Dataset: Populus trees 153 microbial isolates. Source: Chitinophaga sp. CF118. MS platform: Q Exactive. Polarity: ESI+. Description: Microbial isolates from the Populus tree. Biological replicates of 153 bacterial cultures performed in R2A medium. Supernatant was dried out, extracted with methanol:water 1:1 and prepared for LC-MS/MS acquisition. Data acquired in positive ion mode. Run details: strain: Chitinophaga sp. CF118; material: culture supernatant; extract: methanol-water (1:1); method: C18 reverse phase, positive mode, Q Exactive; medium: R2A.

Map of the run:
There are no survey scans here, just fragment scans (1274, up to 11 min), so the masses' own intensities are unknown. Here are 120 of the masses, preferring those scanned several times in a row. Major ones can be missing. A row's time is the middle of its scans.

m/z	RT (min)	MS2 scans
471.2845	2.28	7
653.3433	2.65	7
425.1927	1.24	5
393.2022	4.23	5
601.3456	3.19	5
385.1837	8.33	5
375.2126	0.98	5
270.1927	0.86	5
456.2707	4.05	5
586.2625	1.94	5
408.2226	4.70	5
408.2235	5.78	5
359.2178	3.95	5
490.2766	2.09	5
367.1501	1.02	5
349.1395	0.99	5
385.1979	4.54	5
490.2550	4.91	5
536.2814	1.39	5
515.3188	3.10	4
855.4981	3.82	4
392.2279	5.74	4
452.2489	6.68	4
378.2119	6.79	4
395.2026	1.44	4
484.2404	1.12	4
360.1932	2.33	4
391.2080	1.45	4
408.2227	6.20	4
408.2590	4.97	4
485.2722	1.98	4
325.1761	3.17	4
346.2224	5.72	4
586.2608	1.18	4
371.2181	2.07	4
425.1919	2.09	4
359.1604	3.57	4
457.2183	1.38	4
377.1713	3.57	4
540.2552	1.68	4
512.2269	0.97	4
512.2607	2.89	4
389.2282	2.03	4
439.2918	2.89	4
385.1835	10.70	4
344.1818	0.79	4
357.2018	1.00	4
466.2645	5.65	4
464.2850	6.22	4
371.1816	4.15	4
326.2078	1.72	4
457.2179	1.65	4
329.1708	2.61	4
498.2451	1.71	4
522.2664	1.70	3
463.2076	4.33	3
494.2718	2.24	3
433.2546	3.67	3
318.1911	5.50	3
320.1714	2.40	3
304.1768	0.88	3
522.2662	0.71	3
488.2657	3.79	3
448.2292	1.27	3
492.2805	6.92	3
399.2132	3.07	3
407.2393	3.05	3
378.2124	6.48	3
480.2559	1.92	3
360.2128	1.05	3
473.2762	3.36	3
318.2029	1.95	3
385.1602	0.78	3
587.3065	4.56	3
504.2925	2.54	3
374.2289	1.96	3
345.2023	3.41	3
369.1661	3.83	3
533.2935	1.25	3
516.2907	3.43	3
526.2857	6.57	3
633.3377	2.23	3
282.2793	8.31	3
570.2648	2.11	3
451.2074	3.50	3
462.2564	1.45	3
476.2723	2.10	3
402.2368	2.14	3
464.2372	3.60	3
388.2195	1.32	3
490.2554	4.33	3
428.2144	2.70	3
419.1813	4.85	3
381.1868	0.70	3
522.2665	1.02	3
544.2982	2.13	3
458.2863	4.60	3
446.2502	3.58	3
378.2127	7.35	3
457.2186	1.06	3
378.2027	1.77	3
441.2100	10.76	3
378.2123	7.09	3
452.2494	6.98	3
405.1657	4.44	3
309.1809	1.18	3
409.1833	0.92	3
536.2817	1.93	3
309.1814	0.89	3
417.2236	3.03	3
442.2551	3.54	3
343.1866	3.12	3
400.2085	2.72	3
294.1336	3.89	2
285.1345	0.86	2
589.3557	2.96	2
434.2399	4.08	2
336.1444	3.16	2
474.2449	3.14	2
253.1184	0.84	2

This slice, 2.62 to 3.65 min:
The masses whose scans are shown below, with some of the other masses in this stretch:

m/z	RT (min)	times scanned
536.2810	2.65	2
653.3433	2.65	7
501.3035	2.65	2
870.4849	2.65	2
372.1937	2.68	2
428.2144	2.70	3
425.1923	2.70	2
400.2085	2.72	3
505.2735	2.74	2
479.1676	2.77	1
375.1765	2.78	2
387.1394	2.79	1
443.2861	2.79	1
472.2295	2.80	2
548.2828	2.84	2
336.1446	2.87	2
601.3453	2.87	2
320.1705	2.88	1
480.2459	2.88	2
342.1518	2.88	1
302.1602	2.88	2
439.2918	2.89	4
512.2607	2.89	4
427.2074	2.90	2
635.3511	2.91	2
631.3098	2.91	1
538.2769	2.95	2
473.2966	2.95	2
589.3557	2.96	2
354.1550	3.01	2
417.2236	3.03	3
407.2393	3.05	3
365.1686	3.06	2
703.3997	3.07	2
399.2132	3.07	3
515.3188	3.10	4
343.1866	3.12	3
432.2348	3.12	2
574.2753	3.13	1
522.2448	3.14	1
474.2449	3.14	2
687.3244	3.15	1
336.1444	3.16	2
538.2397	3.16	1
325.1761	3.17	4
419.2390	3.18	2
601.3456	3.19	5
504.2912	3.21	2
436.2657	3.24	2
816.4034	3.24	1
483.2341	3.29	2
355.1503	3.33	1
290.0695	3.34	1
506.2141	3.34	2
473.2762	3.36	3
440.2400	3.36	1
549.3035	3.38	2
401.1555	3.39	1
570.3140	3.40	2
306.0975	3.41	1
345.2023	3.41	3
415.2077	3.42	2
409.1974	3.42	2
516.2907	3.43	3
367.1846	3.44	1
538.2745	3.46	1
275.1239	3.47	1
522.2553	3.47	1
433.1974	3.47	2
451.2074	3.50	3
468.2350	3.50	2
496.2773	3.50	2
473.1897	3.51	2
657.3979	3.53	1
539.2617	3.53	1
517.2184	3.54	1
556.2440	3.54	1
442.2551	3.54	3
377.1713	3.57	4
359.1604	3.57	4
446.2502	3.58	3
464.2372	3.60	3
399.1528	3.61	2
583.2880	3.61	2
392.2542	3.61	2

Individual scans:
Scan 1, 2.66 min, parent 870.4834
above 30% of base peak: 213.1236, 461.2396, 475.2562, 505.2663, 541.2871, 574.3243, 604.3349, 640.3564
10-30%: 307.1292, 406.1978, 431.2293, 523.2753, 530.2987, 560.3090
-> Formula: undetermined. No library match.

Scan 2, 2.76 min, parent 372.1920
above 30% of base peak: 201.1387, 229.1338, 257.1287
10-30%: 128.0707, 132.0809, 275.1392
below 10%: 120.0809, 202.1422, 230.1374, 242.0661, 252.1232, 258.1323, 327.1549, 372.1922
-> C20H26N3O4+; most likely C20H25N3O4 as [M+H]+. No structure assigned.
Fragment ions: 128.0707 C6H10NO2+ | 132.0809 C9H10N+ | 201.1387 C13H17N2+ loss of C7H9NO4 | 229.1338 C14H17N2O+ loss of C6H9NO3 | 252.1232 C13H18NO4+ loss of C7H8N2 | 257.1287 C15H17N2O2+ loss of C5H9NO2 | 275.1392 C15H19N2O3+ loss of C5H7NO | 372.1922 C20H26N3O4+ precursor

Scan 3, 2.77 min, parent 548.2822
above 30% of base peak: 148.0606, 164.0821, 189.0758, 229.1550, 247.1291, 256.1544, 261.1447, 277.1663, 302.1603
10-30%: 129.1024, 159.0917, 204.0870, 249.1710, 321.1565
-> By mass alone: 159.0917 C10H11N2+, 148.0606 C5H10NO4+. Possible markers: 159.0917 (tryptophan immonium). Tentative formulas, best first: C24H42N3O11+, score 0.33. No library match.

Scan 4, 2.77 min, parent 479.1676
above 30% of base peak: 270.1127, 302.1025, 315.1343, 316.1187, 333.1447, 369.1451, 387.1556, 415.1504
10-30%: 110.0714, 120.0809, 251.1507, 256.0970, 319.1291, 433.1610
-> C22H27N2O10+; most likely C22H26N2O10 as [M+H]+. No structure assigned.
Fragment ions: 256.0970 C15H14NO3+ | 270.1127 C16H16NO3+ | 302.1025 C16H16NO5+ loss of C6H11NO5 | 315.1343 C17H19N2O4+ loss of C5H8O6 | 316.1187 C17H18NO5+ loss of C5H9NO5 | 319.1291 C16H19N2O5+ loss of C6H8O5 | 333.1447 C17H21N2O5+ loss of C5H6O5 | 369.1451 C20H21N2O5+ loss of C2H6O5 | 387.1556 C20H23N2O6+ loss of C2H4O4 | 415.1504 C21H23N2O7+ loss of CH2O2 + H2O | 433.1610 C21H25N2O8+ loss of CH2O2

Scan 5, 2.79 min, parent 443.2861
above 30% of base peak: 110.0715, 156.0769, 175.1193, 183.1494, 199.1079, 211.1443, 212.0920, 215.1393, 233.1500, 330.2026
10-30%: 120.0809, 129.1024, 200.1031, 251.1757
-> C21H39N4O6+; most likely C21H38N4O6 as [M+H]+. No structure assigned. Class: Polypeptides.
Fragment ions: 110.0715 C5H8N3+ | 156.0769 C6H10N3O2+ | 175.1193 C6H15N4O2+ | 183.1494 C10H19N2O+ | 199.1079 C9H15N2O3+ | 200.1031 C8H14N3O3+ | 211.1443 C11H19N2O2+ | 212.0920 C10H14NO4+ | 215.1393 C10H19N2O3+ | 233.1500 C10H21N2O4+ | 251.1757 C14H23N2O2+ loss of C7H16N2O4 | 330.2026 C15H28N3O5+ loss of C6H11NO

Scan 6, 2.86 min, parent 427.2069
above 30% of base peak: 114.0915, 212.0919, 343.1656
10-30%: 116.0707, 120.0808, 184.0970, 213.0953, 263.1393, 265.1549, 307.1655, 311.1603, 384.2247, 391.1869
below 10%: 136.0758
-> C20H31N2O8+; most likely C20H30N2O8 as [M+H]+. No structure assigned.
Fragment ions: 114.0915 C6H12NO+ | 116.0707 C5H10NO2+ | 136.0758 C8H10NO+ | 184.0970 C9H14NO3+ | 212.0919 C10H14NO4+ | 263.1393 C14H19N2O3+ loss of C6H12O5 | 265.1549 C14H21N2O3+ loss of C6H10O5 | 307.1655 C16H23N2O4+ loss of C4H8O4 | 311.1603 C15H23N2O5+ loss of C5H8O3 | 343.1656 C19H23N2O4+ | 391.1869 C20H27N2O6+ loss of 2 H2O

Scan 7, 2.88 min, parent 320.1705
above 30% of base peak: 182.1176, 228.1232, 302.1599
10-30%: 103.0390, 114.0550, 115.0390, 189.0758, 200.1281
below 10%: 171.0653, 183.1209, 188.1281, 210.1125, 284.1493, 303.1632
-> C14H26NO7+; most likely C14H25NO7 as [M+H]+. No structure assigned.
Fragment ions: 103.0390 C4H7O3+ | 114.0550 C5H8NO2+ | 115.0390 C5H7O3+ | 171.0653 C8H11O4+ loss of C6H15NO3 | 182.1176 C10H16NO2+ loss of C4H10O5 | 188.1281 C9H18NO3+ loss of C5H8O4 | 189.0758 C8H13O5+ loss of C6H13NO2 | 200.1281 C10H18NO3+ loss of C4H8O4 | 210.1125 C11H16NO3+ | 228.1232 C11H18NO4+ loss of C3H8O3 | 302.1599 C14H24NO6+ loss of H2O

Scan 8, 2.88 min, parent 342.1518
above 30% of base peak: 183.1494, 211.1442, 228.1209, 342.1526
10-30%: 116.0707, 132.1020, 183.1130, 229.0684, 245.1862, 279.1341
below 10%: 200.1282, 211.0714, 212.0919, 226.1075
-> Comes out with scan 7, and together they fit one molecule, C14H25NO7, as [M+H]+ there and [M+Na]+ here. The ion is then C14H25NNaO7+.

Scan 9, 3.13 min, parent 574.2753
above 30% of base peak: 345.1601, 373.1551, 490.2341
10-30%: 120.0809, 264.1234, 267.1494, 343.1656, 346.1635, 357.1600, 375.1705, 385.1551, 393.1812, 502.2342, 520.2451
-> C29H40N3O9+; most likely C29H39N3O9 as [M+H]+. No structure assigned.

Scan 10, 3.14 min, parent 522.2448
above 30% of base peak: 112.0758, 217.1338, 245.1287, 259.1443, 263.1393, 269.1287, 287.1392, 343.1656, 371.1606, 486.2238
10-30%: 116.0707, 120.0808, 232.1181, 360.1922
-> C25H36N3O9+; most likely C25H35N3O9 as [M+H]+. No structure assigned.
Fragment ions: 112.0758 C6H10NO+ | 116.0707 C5H10NO2+ | 217.1338 C13H17N2O+ | 232.1181 C10H18NO5+ | 245.1287 C14H17N2O2+ | 259.1443 C15H19N2O2+ | 263.1393 C14H19N2O3+ | 269.1287 C16H17N2O2+ | 287.1392 C16H19N2O3+ | 343.1656 C19H23N2O4+ loss of C6H13NO5 | 360.1922 C19H26N3O4+ loss of C6H10O5 | 371.1606 C20H23N2O5+ loss of C5H13NO4 | 486.2238 C25H32N3O7+ loss of 2 H2O
Candidates for C25H35N3O9 [M+H]+, with the chance of each: O=C(CN1CCCC1C(=O)NC(Cc1ccccc1)C(=O)N1CCCC1C(=O)O)C(O)C(O)C(O)CO (in silico), p=16% | something else, p=84%

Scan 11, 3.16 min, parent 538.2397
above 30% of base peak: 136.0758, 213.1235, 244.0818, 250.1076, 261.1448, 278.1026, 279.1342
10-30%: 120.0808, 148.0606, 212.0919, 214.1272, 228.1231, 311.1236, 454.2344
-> Best ion formula, uncertain: C25H36N3O10+.
Fragment ions: 136.0758 C8H10NO+ | 148.0606 C5H10NO4+ | 212.0919 C10H14NO4+ | 213.1235 C10H17N2O3+ | 228.1231 C11H18NO4+ | 244.0818 C10H14NO6+ | 250.1076 C13H16NO4+ | 261.1448 C11H21N2O5+ | 278.1026 C14H16NO5+ | 279.1342 C14H19N2O4+ | 311.1236 C14H19N2O6+

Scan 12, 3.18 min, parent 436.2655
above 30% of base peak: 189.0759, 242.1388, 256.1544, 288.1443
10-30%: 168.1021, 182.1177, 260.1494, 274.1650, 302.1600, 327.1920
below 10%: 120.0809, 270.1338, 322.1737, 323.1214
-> Tentative formulas, best first: C19H38N3O8+, score 0.14. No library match.

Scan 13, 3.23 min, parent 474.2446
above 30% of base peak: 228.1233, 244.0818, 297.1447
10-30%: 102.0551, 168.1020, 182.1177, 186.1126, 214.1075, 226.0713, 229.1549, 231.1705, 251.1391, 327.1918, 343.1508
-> C21H36N3O9+; most likely C21H35N3O9 as [M+H]+. No structure assigned.
Fragment ions: 102.0551 C4H8NO2+ | 168.1020 C9H14NO2+ | 182.1177 C10H16NO2+ | 186.1126 C9H16NO3+ | 214.1075 C10H16NO4+ | 226.0713 C10H12NO5+ | 228.1233 C11H18NO4+ | 229.1549 C11H21N2O3+ | 231.1705 C11H23N2O3+ | 244.0818 C10H14NO6+ | 251.1391 C13H19N2O3+ | 297.1447 C14H21N2O5+ loss of C7H15NO4 | 327.1918 C16H27N2O5+ loss of C5H9NO4 | 343.1508 C15H23N2O7+ loss of C6H13NO2

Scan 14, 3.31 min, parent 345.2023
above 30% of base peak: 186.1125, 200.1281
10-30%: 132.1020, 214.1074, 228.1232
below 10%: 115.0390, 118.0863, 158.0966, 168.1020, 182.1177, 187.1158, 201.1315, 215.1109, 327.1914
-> C16H29N2O6+; most likely C16H28N2O6 as [M+H]+. No structure assigned. Class: Carboxylic acids and derivatives.
Fragment ions: 115.0390 C5H7O3+ | 118.0863 C5H12NO2+ | 132.1020 C6H14NO2+ | 158.0966 C11H12N+ | 168.1020 C9H14NO2+ loss of C7H15NO4 | 182.1177 C10H16NO2+ loss of C6H13NO4 | 186.1125 C9H16NO3+ loss of C7H13NO3 | 200.1281 C10H18NO3+ loss of C6H11NO3 | 214.1074 C10H16NO4+ loss of C6H13NO2 | 228.1232 C11H18NO4+ loss of C5H11NO2

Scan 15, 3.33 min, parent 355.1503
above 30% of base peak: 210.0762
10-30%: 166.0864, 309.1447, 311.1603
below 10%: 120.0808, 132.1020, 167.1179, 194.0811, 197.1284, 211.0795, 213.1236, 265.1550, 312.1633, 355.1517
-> C16H23N2O7+; most likely C16H22N2O7 as [M+H]+. No structure assigned. Class: Carboxylic acids and derivatives.
Fragment ions: 132.1020 C6H14NO2+ | 166.0864 C9H12NO2+ loss of C7H11NO5 | 197.1284 C10H17N2O2+ loss of C6H6O5 | 210.0762 C10H12NO4+ loss of C6H11NO3 | 309.1447 C15H21N2O5+ loss of CH2O2 | 311.1603 C15H23N2O5+ loss of CO2 | 355.1517 C16H23N2O7+ precursor

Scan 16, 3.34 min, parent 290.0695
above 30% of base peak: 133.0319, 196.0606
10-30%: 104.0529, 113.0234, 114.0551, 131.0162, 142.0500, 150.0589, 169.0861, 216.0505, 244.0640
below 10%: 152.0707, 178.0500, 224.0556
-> C11H16NO6S+; most likely C11H15NO6S as [M+H]+. No structure assigned.
Fragment ions: 104.0529 C4H10NS+ loss of C7H6O6 | 113.0234 C5H5O3+ loss of C6H11NO3S | 114.0551 C5H8NO2+ loss of C6H8O4S | 131.0162 C5H7O2S+ loss of C6H9NO4 | 133.0319 C5H9O2S+ loss of C6H7NO4 | 142.0500 C6H8NO3+ loss of C5H8O3S | 150.0589 C5H12NO2S+ loss of C6H4O4 | 152.0707 C8H10NO2+ loss of C3H6O4S | 169.0861 C9H13O3+ loss of C2H3NO3S | 178.0500 C9H8NO3+ | 196.0606 C9H10NO4+ loss of C2H6O2S | 216.0505 C8H10NO6+ loss of C3H6S | 224.0556 C10H10NO5+ | 244.0640 C10H14NO4S+ loss of CH2O2

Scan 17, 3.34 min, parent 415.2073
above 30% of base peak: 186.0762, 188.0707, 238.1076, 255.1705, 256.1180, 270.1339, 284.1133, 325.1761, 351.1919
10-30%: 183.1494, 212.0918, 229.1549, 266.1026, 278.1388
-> C19H31N2O8+; most likely C19H30N2O8 as [M+H]+. No structure assigned.
Fragment ions: 183.1494 C10H19N2O+ | 186.0762 C8H12NO4+ | 188.0707 C11H10NO2+ | 212.0918 C10H14NO4+ | 229.1549 C11H21N2O3+ loss of C8H10O5 | 238.1076 C12H16NO4+ loss of C7H15NO4 | 255.1705 C13H23N2O3+ loss of C6H8O5 | 256.1180 C12H18NO5+ loss of C7H13NO3 | 266.1026 C13H16NO5+ loss of C6H15NO3 | 270.1339 C13H20NO5+ loss of C6H11NO3 | 278.1388 C15H20NO4+ loss of C4H11NO4 | 284.1133 C13H18NO6+ loss of C6H13NO2 | 325.1761 C16H25N2O5+ loss of C3H6O3 | 351.1919 C18H27N2O5+ loss of CH2O2 + H2O

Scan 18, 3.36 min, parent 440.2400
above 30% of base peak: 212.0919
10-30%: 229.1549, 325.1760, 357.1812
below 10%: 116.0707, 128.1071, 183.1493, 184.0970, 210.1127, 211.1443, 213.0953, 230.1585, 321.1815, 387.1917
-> C21H34N3O7+; most likely C21H33N3O7 as [M+H]+. No structure assigned.
Fragment ions: 116.0707 C5H10NO2+ | 128.1071 C7H14NO+ | 184.0970 C9H14NO3+ | 212.0919 C10H14NO4+ | 229.1549 C11H21N2O3+ | 325.1760 C16H25N2O5+ loss of C5H9NO2 | 357.1812 C20H25N2O4+

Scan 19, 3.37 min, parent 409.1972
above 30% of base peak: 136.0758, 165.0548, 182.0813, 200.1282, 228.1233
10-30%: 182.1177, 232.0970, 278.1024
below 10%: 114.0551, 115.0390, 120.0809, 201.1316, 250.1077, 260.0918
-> C20H29N2O7+; most likely C20H28N2O7 as [M+H]+. No structure assigned.
Fragment ions: 114.0551 C5H8NO2+ | 115.0390 C5H7O3+ | 136.0758 C8H10NO+ | 165.0548 C9H9O3+ | 182.0813 C9H12NO3+ | 182.1177 C10H16NO2+ | 200.1282 C10H18NO3+ | 228.1233 C11H18NO4+ loss of C9H11NO3 | 232.0970 C13H14NO3+ loss of C7H15NO4 | 250.1077 C13H16NO4+ loss of C7H13NO3 | 260.0918 C14H14NO4+ loss of C6H15NO3 | 278.1024 C14H16NO5+ loss of C6H13NO2

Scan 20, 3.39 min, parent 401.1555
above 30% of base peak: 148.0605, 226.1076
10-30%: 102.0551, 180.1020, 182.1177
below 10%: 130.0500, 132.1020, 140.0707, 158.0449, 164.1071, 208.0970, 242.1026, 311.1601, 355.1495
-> C17H25N2O9+; most likely C17H24N2O9 as [M+H]+. No structure assigned.
Fragment ions: 102.0551 C4H8NO2+ | 130.0500 C5H8NO3+ | 132.1020 C6H14NO2+ | 140.0707 C7H10NO2+ | 148.0605 C5H10NO4+ | 158.0449 C6H8NO4+ | 164.1071 C10H14NO+ | 180.1020 C10H14NO2+ | 182.1177 C10H16NO2+ | 208.0970 C11H14NO3+ loss of C6H11NO6 | 226.1076 C11H16NO4+ loss of C6H9NO5 | 242.1026 C11H16NO5+ loss of C6H9NO4 | 311.1601 C15H23N2O5+ loss of C2H2O4 | 355.1495 C16H23N2O7+ loss of CH2O2

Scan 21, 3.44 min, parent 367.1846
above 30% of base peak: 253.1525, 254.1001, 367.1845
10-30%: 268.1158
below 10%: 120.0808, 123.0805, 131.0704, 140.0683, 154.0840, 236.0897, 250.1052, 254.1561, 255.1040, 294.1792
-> Appears at about the same time as scan 14, and together they fit one molecule, C16H28N2O6, as [M+H]+ there and [M+Na]+ here. That would make the ion C16H28N2NaO6+.
Fragment ions: 140.0683 C5H11NNaO2+ | 154.0840 C6H13NNaO2+ | 236.0897 C10H15NNaO4+ loss of C6H13NO2 | 253.1525 C11H22N2NaO3+ loss of C5H6O3 | 254.1001 C10H17NNaO5+ loss of C6H11NO | 268.1158 C11H19NNaO5+ loss of C5H9NO | 367.1845 C16H28N2NaO6+ precursor
Candidates for C16H28N2O6 [M+Na]+, with the chance of each: CC(C)CC(NC(=O)CCCC(=O)O)C(=O)NC(C(=O)O)C(C)C (in silico), p=7% | CC(C)CC(NC(=O)C(NC(=O)CCCC(=O)O)C(C)C)C(=O)O (in silico), p=3% | something else, p=90%

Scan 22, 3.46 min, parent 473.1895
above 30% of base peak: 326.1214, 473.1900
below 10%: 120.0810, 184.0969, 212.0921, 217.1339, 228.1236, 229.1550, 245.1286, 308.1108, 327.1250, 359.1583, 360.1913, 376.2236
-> C22H30N2NaO8+; most likely C22H30N2O8 as [M+Na]+. No structure assigned. This ion alone may not settle the call.
Fragment ions: 184.0969 C9H14NO3+ | 212.0921 C10H14NO4+ | 217.1339 C13H17N2O+ | 228.1236 C11H18NO4+ | 229.1550 C11H21N2O3+ | 245.1286 C14H17N2O2+ | 308.1108 C13H19NNaO6+ loss of C9H11NO2 | 326.1214 C13H21NNaO7+ loss of C9H9NO | 473.1900 C22H30N2NaO8+ precursor

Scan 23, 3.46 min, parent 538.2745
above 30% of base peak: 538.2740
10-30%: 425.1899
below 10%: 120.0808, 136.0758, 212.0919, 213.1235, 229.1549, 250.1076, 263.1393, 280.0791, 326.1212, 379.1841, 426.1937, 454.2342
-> C26H40N3O9+; most likely C26H39N3O9 as [M+H]+. No structure assigned. This scan alone may not settle the call.
Fragment ions: 136.0758 C8H10NO+ | 212.0919 C10H14NO4+ | 213.1235 C10H17N2O3+ | 229.1549 C11H21N2O3+ | 250.1076 C13H16NO4+ | 263.1393 C14H19N2O3+ | 454.2342 C25H32N3O5+ | 538.2740 C26H40N3O9+ precursor

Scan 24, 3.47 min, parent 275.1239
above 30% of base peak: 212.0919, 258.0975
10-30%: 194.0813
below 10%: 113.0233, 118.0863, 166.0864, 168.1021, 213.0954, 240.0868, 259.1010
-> C11H19N2O6+; most likely C11H15NO6 as [M+NH4]+. No structure assigned.
Fragment ions: 166.0864 C9H12NO2+ loss of C2H7NO4 | 194.0813 C10H12NO3+ | 212.0919 C10H14NO4+ loss of CH5NO2 | 258.0975 C11H16NO6+ loss of NH3
Candidates for C11H15NO6 [M+NH4]+, with the chance of each: CC(C)C(NC(=O)C(O)=CC=CC(=O)O)C(=O)O (in silico), p=12% | something else, p=88%

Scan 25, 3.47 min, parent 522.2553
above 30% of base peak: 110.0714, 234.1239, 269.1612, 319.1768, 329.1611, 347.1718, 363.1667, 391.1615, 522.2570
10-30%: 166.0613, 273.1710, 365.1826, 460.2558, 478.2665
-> Neutral losses: CO2 to 478.2665, C8H13NO5 to 319.1768. By mass alone: 110.0714 C5H8N3+. Possible markers: 110.0714 (histidine immonium). Formula: undetermined. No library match.

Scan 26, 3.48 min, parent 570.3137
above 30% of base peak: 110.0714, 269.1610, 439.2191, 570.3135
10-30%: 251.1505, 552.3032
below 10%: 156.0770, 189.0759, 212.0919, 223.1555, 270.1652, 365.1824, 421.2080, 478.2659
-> C26H44N5O9+; most likely C26H43N5O9 as [M+H]+. No structure assigned.
Fragment ions: 110.0714 C5H8N3+ | 156.0770 C6H10N3O2+ | 189.0759 C8H13O5+ | 212.0919 C10H14NO4+ | 223.1555 C11H19N4O+ | 251.1505 C12H19N4O2+ | 269.1610 C12H21N4O3+ | 421.2080 C20H29N4O6+ loss of C6H15NO3 | 439.2191 C20H31N4O7+ loss of C6H13NO2 | 478.2659 C23H36N5O6+ loss of C3H8O3 | 552.3032 C26H42N5O8+ loss of H2O | 570.3135 C26H44N5O9+ precursor

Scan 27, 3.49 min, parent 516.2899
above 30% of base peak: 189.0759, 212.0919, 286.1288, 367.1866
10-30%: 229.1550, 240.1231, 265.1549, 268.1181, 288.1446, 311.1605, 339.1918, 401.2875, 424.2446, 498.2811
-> C24H42N3O9+; most likely C24H41N3O9 as [M+H]+. No structure assigned.
Fragment ions: 189.0759 C8H13O5+ | 212.0919 C10H14NO4+ | 229.1550 C11H21N2O3+ | 240.1231 C12H18NO4+ | 265.1549 C14H21N2O3+ | 268.1181 C13H18NO5+ | 286.1288 C13H20NO6+ | 288.1446 C13H22NO6+ | 311.1605 C15H23N2O5+ | 339.1918 C17H27N2O5+ loss of C7H15NO4 | 367.1866 C18H27N2O6+ loss of C6H15NO3 | 424.2446 C21H34N3O6+ loss of C3H8O3 | 498.2811 C24H40N3O8+ loss of H2O

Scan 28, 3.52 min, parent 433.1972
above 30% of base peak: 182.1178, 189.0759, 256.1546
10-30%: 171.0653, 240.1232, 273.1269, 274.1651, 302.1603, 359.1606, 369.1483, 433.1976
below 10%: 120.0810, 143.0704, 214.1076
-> The ion is C22H29N2O7+. This scan alone may not settle the call.
Fragment ions: 143.0704 C7H11O3+ | 171.0653 C8H11O4+ | 182.1178 C10H16NO2+ | 189.0759 C8H13O5+ | 214.1076 C10H16NO4+ | 240.1232 C12H18NO4+ loss of C10H11NO3 | 256.1546 C13H22NO4+ loss of C9H7NO3 | 273.1269 C20H17O+ | 274.1651 C13H24NO5+ loss of C9H5NO2 | 302.1603 C14H24NO6+ loss of C8H5NO | 359.1606 C19H23N2O5+ loss of C3H6O2 | 433.1976 C22H29N2O7+ precursor

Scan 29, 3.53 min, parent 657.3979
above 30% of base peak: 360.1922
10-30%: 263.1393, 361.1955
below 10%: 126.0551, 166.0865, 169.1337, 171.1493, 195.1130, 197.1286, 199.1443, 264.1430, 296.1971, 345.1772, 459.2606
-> [M+H]+ of C34H52N6O7; probably CC(C)C(N)C(=O)NC(C(=O)NC(C(=O)N1CCCC1C(=O)N1CCCC1C(=O)NC(Cc1ccccc1)C(=O)O)C(C)C)C(C)C or a near isomer.
Fragment ions: 197.1286 C10H17N2O2+ | 199.1443 C10H19N2O2+ | 263.1393 C14H19N2O3+ | 360.1922 C19H26N3O4+

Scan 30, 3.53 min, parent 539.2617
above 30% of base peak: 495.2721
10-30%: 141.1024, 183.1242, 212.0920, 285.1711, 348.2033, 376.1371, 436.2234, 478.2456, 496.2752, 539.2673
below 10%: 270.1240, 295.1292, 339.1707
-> C27H35N6O6+; most likely C27H34N6O6 as [M+H]+. No structure assigned.
Fragment ions: 141.1024 C7H13N2O+ | 183.1242 C8H15N4O+ | 212.0920 C10H14NO4+ | 270.1240 C15H16N3O2+ | 285.1711 C16H21N4O+ | 295.1292 C14H19N2O5+ | 339.1707 C20H23N2O3+ | 348.2033 C17H26N5O3+ loss of C10H9NO3 | 376.1371 C17H20N4O6+• | 436.2234 C25H30N3O4+ loss of C2H5N3O2 | 478.2456 C26H32N5O4+ loss of CH3NO2 | 495.2721 C26H35N6O4+ loss of CO2 | 539.2673 C27H35N6O6+ precursor

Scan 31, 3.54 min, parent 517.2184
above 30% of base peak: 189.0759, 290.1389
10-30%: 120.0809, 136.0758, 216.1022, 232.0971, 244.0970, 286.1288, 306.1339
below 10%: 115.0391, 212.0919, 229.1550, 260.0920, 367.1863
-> C26H33N2O9+; most likely C26H32N2O9 as [M+H]+. No structure assigned. Class: Carboxylic acids and derivatives.
Fragment ions: 115.0391 C5H7O3+ | 136.0758 C8H10NO+ | 189.0759 C8H13O5+ | 212.0919 C10H14NO4+ | 216.1022 C13H14NO2+ | 229.1550 C11H21N2O3+ | 232.0971 C13H14NO3+ | 244.0970 C14H14NO3+ | 260.0920 C14H14NO4+ | 286.1288 C13H20NO6+ | 290.1389 C16H20NO4+ | 306.1339 C16H20NO5+ | 367.1863 C18H27N2O6+ loss of C8H6O3

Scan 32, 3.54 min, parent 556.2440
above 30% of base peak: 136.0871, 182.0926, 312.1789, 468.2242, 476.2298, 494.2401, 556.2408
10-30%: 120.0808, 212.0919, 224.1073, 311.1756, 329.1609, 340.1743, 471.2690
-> By mass alone: 136.0871 C7H10N3+. Formula: undetermined. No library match.

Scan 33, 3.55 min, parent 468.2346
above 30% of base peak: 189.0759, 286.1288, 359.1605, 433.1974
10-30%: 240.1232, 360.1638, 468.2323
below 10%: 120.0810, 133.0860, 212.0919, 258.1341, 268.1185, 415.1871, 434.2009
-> Appears at about the same time as scan 22, and together they fit one molecule, C22H30N2O8, as [M+Na]+ there and [M+NH4]+ here. The ion is then C22H34N3O8+.
Fragment ions: 133.0860 C6H13O3+ | 189.0759 C8H13O5+ | 212.0919 C10H14NO4+ | 240.1232 C12H18NO4+ | 258.1341 C12H20NO5+ | 268.1185 C13H18NO5+ | 286.1288 C13H20NO6+ loss of C9H14N2O2 | 359.1605 C19H23N2O5+ | 415.1871 C22H27N2O6+ loss of 2 H2O + NH3 | 433.1974 C22H29N2O7+ loss of H2O + NH3 | 468.2323 C22H34N3O8+ precursor

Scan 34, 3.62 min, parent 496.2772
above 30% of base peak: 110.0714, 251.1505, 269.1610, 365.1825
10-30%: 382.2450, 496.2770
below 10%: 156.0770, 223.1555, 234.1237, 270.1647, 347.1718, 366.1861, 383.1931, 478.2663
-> C23H38N5O7+; most likely C23H37N5O7 as [M+H]+. No structure assigned.
Fragment ions: 110.0714 C5H8N3+ | 156.0770 C6H10N3O2+ | 223.1555 C11H19N4O+ | 234.1237 C12H16N3O2+ | 251.1505 C12H19N4O2+ | 269.1610 C12H21N4O3+ | 347.1718 C17H23N4O4+ loss of C6H15NO3 | 365.1825 C17H25N4O5+ loss of C6H13NO2 | 382.2450 C18H32N5O4+ loss of C5H6O3 | 383.1931 C17H27N4O6+ loss of C6H11NO | 478.2663 C23H36N5O6+ loss of H2O | 496.2770 C23H38N5O7+ precursor

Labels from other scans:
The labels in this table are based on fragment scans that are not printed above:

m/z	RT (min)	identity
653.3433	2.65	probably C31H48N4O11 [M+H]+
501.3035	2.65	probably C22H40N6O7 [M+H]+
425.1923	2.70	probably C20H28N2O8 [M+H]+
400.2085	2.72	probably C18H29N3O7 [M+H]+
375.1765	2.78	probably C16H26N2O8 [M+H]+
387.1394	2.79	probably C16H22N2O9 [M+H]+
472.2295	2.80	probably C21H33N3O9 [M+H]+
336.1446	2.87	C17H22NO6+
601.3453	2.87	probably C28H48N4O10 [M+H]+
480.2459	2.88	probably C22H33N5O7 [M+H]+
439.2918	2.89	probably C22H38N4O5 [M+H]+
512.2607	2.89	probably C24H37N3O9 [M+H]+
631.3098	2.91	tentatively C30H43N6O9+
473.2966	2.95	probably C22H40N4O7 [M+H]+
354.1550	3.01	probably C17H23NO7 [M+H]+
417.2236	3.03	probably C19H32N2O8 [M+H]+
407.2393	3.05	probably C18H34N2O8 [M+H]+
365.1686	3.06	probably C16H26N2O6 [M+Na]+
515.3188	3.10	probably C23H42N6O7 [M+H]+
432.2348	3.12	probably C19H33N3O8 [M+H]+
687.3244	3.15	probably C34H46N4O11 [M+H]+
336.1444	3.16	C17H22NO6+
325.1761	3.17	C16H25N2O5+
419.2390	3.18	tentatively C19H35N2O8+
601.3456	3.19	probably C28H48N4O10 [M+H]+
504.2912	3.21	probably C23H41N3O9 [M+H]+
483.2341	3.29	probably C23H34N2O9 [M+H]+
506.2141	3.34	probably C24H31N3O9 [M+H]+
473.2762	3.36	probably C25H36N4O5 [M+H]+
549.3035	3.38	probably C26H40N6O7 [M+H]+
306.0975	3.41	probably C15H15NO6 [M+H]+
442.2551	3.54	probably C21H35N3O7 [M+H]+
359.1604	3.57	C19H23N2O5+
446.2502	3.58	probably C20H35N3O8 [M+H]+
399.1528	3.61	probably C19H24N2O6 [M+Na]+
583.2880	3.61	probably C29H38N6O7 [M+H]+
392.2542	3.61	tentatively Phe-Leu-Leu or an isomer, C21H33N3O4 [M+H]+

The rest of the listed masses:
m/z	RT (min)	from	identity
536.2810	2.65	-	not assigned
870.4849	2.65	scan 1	not assigned
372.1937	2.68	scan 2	probably C20H25N3O4 [M+H]+
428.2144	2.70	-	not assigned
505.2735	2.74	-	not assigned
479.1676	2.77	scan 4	probably C22H26N2O10 [M+H]+
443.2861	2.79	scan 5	probably C21H38N4O6 [M+H]+
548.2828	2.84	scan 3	not assigned
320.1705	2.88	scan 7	probably C14H25NO7 [M+H]+
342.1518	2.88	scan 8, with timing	probably [M+Na]+ of the molecule that gives 320.1705 (C14H25NO7)
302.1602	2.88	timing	probably [M+H-H2O]+ of the molecule that gives 320.1705 (C14H25NO7)
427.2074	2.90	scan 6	probably C20H30N2O8 [M+H]+
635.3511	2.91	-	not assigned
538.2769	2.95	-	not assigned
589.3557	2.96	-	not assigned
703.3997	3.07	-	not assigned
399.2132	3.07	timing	probably [M+H-H2O]+ of the molecule that gives 417.2236 (C19H32N2O8)
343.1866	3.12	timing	probably [M+H]+ of the molecule that gives 365.1686 (C16H26N2O6)
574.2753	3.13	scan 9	probably C29H39N3O9 [M+H]+
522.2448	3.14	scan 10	probably C25H35N3O9 [M+H]+
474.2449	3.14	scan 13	probably C21H35N3O9 [M+H]+
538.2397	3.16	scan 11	tentatively C25H36N3O10+
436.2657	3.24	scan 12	not assigned
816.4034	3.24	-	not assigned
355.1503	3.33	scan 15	probably C16H22N2O7 [M+H]+
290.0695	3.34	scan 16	probably C11H15NO6S [M+H]+
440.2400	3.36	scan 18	probably C21H33N3O7 [M+H]+
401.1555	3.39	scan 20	probably C17H24N2O9 [M+H]+
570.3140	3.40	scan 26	probably C26H43N5O9 [M+H]+
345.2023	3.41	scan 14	probably C16H28N2O6 [M+H]+
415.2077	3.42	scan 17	probably C19H30N2O8 [M+H]+
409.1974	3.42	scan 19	probably C20H28N2O7 [M+H]+
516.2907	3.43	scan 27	probably C24H41N3O9 [M+H]+
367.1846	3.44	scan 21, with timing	probably [M+Na]+ of the molecule that gives 345.2023 (C16H28N2O6)
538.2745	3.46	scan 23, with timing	probably C26H39N3O9 [M+H]+, though it may just be [M+Na]+ of the molecule that gives 516.2907 (C24H41N3O9)
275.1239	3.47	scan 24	probably C11H15NO6 [M+NH4]+
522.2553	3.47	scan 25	not assigned
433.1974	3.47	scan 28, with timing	probably [M+H-H2O]+ of the molecule that gives 468.2350 (C22H30N2O8)
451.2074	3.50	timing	probably [M+H]+ of the molecule that gives 468.2350 (C22H30N2O8)
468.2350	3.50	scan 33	probably C22H30N2O8 [M+NH4]+
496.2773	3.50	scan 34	probably C23H37N5O7 [M+H]+
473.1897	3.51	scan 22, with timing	probably [M+Na]+ of the molecule that gives 468.2350 (C22H30N2O8)
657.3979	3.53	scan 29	likely CC(C)C(N)C(=O)NC(C(=O)NC(C(=O)N1CCCC1C(=O)N1CCCC1C(=O)NC(Cc1ccccc1)C(=O)O)C(C)C)C(C)C or an isomer, C34H52N6O7 [M+H]+
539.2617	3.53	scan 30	probably C27H34N6O6 [M+H]+
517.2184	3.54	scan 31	probably C26H32N2O9 [M+H]+
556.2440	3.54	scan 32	not assigned
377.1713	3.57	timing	probably [M+H]+ of the molecule that gives 399.1528 (C19H24N2O6)
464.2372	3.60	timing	probably [M+Na]+ of the molecule that gives 442.2551 (C21H35N3O7)

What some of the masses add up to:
- At 2.88 min, 3 masses probably come from one molecule, C14H25NO7: 320.1705 [M+H]+, 342.1518 [M+Na]+ and 302.1602 [M+H-H2O]+.
- At 3.03 min, 2 masses probably come from one molecule, C19H32N2O8: 417.2236 [M+H]+ and 399.2132 [M+H-H2O]+.
- At 3.06 min, 2 masses probably come from one molecule, C16H26N2O6: 365.1686 [M+Na]+ and 343.1866 [M+H]+.
- At 3.41 min, 2 masses probably come from one molecule, C16H28N2O6: 345.2023 [M+H]+ and 367.1846 [M+Na]+.
- At 3.50 min, 4 masses probably come from one molecule, C22H30N2O8: 468.2350 [M+NH4]+, 451.2074 [M+H]+, 473.1897 [M+Na]+ and 433.1974 [M+H-H2O]+.
- At 3.54 min, 2 masses probably come from one molecule, C21H35N3O7: 442.2551 [M+H]+ and 464.2372 [M+Na]+.
- At 3.61 min, 2 masses probably come from one molecule, C19H24N2O6: 399.1528 [M+Na]+ and 377.1713 [M+H]+.